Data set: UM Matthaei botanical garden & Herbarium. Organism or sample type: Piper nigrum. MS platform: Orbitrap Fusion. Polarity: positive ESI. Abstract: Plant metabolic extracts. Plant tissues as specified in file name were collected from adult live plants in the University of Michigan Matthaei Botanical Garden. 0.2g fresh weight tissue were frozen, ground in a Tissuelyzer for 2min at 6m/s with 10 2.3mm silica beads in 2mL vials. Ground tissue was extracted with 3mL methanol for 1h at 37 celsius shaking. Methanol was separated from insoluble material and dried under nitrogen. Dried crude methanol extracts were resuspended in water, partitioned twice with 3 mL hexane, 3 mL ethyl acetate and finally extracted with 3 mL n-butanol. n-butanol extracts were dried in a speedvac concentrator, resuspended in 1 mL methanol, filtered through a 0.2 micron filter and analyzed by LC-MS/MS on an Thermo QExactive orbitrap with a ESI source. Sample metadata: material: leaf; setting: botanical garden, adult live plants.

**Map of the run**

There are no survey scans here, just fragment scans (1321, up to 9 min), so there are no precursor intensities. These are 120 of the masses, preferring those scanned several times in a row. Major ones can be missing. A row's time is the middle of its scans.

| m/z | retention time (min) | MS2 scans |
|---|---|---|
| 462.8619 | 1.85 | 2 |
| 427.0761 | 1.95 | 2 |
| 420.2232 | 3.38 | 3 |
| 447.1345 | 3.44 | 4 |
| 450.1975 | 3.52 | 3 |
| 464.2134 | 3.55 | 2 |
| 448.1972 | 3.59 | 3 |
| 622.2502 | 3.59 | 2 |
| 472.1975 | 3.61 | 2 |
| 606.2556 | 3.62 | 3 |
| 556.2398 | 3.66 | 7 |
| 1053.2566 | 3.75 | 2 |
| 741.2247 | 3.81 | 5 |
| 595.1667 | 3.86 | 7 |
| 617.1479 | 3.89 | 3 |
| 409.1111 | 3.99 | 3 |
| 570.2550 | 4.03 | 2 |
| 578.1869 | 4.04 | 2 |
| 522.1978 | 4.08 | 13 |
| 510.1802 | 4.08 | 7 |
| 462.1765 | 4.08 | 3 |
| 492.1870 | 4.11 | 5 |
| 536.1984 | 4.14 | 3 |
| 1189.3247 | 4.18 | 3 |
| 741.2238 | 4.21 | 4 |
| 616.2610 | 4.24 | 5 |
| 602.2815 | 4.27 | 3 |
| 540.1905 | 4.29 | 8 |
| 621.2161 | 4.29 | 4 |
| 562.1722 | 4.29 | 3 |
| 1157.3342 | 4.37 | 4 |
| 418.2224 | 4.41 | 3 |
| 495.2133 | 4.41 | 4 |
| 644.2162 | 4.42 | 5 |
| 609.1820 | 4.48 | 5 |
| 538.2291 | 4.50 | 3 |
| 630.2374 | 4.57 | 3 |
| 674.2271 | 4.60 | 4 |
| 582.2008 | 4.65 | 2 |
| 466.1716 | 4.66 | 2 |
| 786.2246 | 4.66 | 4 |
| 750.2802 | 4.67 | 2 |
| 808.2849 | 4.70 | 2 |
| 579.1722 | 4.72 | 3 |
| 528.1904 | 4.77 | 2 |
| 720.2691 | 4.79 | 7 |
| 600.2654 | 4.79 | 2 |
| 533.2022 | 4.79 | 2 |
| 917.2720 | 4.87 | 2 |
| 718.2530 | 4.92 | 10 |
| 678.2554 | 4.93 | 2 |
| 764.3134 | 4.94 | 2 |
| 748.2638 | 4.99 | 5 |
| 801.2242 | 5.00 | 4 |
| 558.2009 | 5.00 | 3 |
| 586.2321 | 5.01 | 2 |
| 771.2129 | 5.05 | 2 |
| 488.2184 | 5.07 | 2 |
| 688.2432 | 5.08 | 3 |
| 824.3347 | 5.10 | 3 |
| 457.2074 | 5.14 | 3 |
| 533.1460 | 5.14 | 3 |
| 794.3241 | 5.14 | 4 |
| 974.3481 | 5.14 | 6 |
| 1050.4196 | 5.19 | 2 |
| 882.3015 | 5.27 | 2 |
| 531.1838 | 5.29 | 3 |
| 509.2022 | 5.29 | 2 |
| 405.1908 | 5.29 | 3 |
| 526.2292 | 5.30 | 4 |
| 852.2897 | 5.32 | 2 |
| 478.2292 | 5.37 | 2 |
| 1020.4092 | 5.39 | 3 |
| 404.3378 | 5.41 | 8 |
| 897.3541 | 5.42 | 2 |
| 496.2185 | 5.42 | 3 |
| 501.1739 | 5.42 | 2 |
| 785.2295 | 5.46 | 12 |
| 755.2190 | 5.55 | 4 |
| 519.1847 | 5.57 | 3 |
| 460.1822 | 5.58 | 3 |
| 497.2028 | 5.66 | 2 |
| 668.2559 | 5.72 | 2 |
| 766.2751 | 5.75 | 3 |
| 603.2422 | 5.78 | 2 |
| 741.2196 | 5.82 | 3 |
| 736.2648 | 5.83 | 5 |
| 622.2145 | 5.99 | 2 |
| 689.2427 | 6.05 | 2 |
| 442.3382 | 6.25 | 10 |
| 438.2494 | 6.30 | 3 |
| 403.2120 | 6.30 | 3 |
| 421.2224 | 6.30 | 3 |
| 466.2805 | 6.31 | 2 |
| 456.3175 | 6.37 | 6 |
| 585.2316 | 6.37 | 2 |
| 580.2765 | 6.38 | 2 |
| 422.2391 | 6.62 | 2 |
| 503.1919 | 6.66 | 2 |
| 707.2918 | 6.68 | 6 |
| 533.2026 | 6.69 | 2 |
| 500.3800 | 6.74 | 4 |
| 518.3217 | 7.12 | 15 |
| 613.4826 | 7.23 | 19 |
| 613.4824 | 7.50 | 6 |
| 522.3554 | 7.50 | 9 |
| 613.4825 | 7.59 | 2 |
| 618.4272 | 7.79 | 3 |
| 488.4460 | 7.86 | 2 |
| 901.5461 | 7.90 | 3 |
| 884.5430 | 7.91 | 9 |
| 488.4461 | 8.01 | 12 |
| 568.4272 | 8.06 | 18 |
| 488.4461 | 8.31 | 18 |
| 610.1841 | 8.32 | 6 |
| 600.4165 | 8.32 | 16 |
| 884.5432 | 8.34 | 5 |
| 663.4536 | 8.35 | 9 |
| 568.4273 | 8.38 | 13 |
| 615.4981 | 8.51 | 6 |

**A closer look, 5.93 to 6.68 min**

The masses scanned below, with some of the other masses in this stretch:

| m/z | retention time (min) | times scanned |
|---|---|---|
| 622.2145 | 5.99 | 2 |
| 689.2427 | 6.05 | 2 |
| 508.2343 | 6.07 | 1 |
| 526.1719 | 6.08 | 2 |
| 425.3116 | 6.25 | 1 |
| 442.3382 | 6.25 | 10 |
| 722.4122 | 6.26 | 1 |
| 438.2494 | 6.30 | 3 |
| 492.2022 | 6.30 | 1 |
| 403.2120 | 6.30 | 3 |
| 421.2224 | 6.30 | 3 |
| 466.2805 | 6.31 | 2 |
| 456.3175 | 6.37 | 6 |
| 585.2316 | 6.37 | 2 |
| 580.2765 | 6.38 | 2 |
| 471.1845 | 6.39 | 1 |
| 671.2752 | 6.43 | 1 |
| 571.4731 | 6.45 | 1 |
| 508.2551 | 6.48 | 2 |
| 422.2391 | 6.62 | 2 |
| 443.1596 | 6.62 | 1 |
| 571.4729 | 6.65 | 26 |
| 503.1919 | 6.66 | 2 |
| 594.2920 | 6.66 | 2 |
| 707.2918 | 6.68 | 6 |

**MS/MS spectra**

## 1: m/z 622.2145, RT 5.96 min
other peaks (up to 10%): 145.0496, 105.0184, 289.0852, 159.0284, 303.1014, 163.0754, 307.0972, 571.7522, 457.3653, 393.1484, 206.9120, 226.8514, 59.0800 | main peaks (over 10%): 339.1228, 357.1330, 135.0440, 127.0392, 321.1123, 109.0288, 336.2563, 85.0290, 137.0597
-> Likely formula C29H32O14 ([M+NH4]+, ion C29H36NO14+). Estimated probability 0.98. Likely class: Lignan glycosides.

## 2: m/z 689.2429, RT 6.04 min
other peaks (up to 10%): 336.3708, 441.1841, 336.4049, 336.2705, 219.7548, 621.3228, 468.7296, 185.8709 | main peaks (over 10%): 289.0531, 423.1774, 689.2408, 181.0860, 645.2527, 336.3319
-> Likely formula C32H42O15 ([M+Na]+, ion C32H42NaO15+). Estimated probability 0.96.

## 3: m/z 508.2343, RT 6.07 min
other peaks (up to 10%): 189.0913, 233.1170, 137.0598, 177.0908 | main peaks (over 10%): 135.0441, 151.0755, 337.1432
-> Formula candidates: C29H34NO7+ 0.73; C24H39NNaO7S+ 0.16. The first would be C29H33NO7 as [M+H]+.

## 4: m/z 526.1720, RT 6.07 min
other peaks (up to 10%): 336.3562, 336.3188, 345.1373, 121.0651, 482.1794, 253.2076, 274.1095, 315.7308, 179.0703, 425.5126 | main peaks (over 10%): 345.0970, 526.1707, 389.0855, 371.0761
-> Formula candidates: C27H28NO10+ 0.73.

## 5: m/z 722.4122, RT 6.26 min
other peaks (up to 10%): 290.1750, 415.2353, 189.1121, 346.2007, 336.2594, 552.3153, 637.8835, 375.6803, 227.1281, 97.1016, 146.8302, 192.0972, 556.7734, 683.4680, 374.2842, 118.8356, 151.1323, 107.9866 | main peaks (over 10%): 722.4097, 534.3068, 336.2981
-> Tentative composition C38H60NO12+. Another ion of the same compound would help confirm this. Estimated probability 0.63.

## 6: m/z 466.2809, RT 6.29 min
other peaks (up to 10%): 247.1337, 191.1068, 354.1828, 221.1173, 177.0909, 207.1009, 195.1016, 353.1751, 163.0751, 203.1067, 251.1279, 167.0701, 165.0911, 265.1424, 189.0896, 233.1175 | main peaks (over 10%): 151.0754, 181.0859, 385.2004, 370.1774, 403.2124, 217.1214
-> Tentatively COCC(Cc1ccc(OC)c(OC)c1)C(COC)Cc1cc(OC)c(OC)c(OC)c1 (C25H36O7, [M+NH4]+). Estimated probability 0.66. Likely class: Dibenzylbutane lignans.
Structure candidates for C25H36O7 [M+NH4]+, most likely first: 66% COCC(Cc1ccc(OC)c(OC)c1)C(COC)Cc1cc(OC)c(OC)c(OC)c1 | 34% something else

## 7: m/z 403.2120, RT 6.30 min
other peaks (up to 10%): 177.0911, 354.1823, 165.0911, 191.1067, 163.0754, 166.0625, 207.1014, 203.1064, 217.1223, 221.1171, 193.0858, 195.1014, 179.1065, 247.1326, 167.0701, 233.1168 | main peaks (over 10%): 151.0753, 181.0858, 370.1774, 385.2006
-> Composition C23H31O6+; not identified further. Estimated probability 1.00.

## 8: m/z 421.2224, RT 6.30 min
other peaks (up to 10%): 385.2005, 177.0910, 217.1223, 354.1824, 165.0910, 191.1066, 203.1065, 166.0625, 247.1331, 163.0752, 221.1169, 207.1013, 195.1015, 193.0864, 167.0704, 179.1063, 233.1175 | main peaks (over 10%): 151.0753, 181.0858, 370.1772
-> Likely formula C23H32O7 ([M+H]+, ion C23H33O7+). Estimated probability 1.00.
Structure candidates for C23H32O7 [M+H]+, most likely first: 48% COc1ccc(CC(CO)C(CO)Cc2cc(OC)c(OC)c(OC)c2)cc1OC | 52% something else

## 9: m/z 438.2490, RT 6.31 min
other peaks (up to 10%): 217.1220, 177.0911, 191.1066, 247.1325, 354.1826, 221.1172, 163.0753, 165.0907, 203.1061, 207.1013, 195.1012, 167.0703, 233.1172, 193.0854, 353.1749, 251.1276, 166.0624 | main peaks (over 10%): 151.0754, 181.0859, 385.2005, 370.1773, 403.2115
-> Elutes with scan 8, and the two masses fit one molecule, C23H32O7, as [M+H]+ there and [M+NH4]+ here. Neutral losses: H2O + NH3 to 403.2115. Tentatively COc1ccc(CC(CO)C(CO)Cc2cc(OC)c(OC)c(OC)c2)cc1OC (C23H32O7, [M+NH4]+). Estimated probability 0.67.
Structure candidates for C23H32O7 [M+NH4]+, most likely first: 67% COc1ccc(CC(CO)C(CO)Cc2cc(OC)c(OC)c(OC)c2)cc1OC | 33% something else

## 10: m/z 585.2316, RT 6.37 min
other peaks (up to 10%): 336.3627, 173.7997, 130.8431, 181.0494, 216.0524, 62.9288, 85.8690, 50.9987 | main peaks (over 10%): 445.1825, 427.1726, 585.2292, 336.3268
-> Tentative composition C29H38NaO11+. Estimated probability 0.81.

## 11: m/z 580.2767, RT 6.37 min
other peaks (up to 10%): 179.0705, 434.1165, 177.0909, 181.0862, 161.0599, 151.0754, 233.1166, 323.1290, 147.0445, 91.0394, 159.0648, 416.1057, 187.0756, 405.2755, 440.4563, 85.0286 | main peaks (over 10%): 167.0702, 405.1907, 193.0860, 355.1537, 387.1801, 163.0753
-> Likely formula C29H38O11 ([M+NH4]+, ion C29H42NO11+). Estimated probability 0.90.

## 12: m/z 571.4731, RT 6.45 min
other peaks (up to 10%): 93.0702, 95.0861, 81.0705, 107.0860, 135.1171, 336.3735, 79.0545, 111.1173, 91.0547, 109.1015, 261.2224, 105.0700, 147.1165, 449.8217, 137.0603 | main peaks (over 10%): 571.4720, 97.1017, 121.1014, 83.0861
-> Tentative composition C37H63O4+.

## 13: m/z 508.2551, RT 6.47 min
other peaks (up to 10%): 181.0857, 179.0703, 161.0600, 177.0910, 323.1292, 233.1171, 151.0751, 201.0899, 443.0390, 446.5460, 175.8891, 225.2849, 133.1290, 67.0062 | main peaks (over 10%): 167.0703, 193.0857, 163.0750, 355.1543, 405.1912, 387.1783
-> Likely formula C26H34O9 ([M+NH4]+, ion C26H38NO9+). Estimated probability 0.82. Likely class: Dibenzylbutane lignans.
Structure candidates for C26H34O9 [M+NH4]+, most likely first: 10% CC=CC(=O)OCC(Cc1cc(OC)c(O)c(OC)c1)C(CO)Cc1cc(OC)c(O)c(OC)c1 (in silico) | 3% C=C(C)C(=O)OCC(Cc1cc(OC)c(O)c(OC)c1)C(CO)Cc1cc(OC)c(O)c(OC)c1 (in silico) | 87% something else

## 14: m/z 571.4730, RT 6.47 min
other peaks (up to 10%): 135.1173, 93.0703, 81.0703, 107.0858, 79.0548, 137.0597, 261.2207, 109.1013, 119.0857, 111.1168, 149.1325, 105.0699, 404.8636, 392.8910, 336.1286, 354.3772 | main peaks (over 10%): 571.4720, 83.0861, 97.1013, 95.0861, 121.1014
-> Tentative composition C37H63O4+.

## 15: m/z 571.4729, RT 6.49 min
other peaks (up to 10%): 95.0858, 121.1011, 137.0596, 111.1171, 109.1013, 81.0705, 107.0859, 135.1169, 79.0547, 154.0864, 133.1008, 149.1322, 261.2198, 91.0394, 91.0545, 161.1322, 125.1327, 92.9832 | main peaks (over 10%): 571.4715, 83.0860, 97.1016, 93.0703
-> Tentative composition C37H63O4+.

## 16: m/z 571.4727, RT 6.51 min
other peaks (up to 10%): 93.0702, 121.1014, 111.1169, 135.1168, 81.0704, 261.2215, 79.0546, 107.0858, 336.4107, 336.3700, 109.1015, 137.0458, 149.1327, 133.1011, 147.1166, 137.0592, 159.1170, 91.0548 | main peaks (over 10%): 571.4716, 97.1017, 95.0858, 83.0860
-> Tentative composition C37H63O4+.

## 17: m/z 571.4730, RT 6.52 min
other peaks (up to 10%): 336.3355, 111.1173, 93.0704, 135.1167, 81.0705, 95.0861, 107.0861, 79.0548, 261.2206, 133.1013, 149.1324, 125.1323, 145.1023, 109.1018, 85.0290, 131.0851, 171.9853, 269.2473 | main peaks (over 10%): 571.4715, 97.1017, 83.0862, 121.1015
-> Tentative composition C37H63O4+.

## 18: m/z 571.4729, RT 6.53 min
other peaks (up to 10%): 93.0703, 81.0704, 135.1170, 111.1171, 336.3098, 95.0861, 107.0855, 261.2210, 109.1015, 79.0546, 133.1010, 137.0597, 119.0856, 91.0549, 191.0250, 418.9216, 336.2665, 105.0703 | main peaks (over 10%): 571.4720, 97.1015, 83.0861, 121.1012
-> Tentative composition C37H63O4+.

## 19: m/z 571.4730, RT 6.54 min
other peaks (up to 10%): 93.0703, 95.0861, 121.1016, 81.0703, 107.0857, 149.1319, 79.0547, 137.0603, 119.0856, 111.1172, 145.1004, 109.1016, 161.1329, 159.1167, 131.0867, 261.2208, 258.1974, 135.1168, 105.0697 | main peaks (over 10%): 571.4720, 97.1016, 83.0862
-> Tentative composition C37H63O4+.

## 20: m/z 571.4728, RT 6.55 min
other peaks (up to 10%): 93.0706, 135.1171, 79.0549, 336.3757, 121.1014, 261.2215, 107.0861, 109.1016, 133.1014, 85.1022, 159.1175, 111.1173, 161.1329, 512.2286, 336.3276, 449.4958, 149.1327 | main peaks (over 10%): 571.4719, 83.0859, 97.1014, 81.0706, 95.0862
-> Tentative composition C37H63O4+.

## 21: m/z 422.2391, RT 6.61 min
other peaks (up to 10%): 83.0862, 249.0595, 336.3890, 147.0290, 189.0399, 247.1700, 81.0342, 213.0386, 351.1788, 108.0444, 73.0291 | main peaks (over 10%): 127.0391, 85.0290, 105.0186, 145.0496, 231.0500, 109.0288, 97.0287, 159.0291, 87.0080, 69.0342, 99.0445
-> Likely formula C19H32O9 ([M+NH4]+, ion C19H36NO9+). Estimated probability 0.88.
Structure candidates for C19H32O9 [M+NH4]+, most likely first: 34% CC(C)=CCCC(C)CCOC1OC(COC(=O)CC(=O)O)C(O)C(O)C1O | 66% something else

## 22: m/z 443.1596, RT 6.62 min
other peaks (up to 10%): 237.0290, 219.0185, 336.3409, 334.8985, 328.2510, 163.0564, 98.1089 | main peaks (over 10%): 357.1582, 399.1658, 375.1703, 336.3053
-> Neutral losses: C3H2O3 to 357.1582. Formula candidates: C26H23N2O5+ 0.13.

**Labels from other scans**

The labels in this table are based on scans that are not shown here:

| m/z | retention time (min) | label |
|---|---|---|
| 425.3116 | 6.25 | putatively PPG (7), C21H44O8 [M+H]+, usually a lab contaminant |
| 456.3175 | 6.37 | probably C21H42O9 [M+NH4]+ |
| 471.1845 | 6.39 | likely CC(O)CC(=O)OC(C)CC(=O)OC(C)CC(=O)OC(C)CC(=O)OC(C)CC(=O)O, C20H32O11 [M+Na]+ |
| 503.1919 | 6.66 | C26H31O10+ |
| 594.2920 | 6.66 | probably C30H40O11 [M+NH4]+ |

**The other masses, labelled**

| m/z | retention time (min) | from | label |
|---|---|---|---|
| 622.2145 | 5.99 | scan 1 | probably C29H32O14 [M+NH4]+ |
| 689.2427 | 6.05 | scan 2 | probably C32H42O15 [M+Na]+ |
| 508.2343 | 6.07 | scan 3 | not assigned |
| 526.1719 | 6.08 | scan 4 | not assigned |
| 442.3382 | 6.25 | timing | probably [M+NH4]+ of the molecule that gives 425.3116 (putatively PPG (7)), usually a lab contaminant |
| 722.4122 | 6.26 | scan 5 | tentatively C38H60NO12+ |
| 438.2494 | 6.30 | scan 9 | tentatively COc1ccc(CC(CO)C(CO)Cc2cc(OC)c(OC)c(OC)c2)cc1OC, C23H32O7 [M+NH4]+ |
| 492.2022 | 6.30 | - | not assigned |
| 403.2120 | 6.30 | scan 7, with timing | probably [M+H-H2O]+ of the molecule that gives 438.2494 (C23H32O7) |
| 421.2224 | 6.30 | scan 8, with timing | probably [M+H]+ of the molecule that gives 438.2494 (C23H32O7) |
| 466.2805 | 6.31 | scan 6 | tentatively COCC(Cc1ccc(OC)c(OC)c1)C(COC)Cc1cc(OC)c(OC)c(OC)c1, C25H36O7 [M+NH4]+ |
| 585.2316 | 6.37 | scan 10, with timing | probably [M+Na]+ of the molecule that gives 580.2765 (C29H38O11) |
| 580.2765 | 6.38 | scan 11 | probably C29H38O11 [M+NH4]+ |
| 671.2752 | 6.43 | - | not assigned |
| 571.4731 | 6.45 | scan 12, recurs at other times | tentatively C37H63O4+ (perhaps background, or a peak's tail) |
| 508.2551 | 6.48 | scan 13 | probably C26H34O9 [M+NH4]+ |
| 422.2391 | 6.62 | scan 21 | probably C19H32O9 [M+NH4]+ |
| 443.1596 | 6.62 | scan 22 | not assigned |
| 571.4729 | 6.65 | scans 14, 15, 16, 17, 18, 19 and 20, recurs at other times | tentatively C37H63O4+ (perhaps background, or a peak's tail) |
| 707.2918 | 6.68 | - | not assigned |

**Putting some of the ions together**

- At 6.25 min, 2 masses probably come from one molecule, putatively PPG (7) (C21H44O8), usually a lab contaminant: 425.3116 [M+H]+ and 442.3382 [M+NH4]+.
- At 6.30 min, 3 masses probably come from one molecule, tentatively COc1ccc(CC(CO)C(CO)Cc2cc(OC)c(OC)c(OC)c2)cc1OC (C23H32O7): 438.2494 [M+NH4]+, 421.2224 [M+H]+ and 403.2120 [M+H-H2O]+.
- At 6.38 min, 2 masses probably come from one molecule, C29H38O11: 580.2765 [M+NH4]+ and 585.2316 [M+Na]+.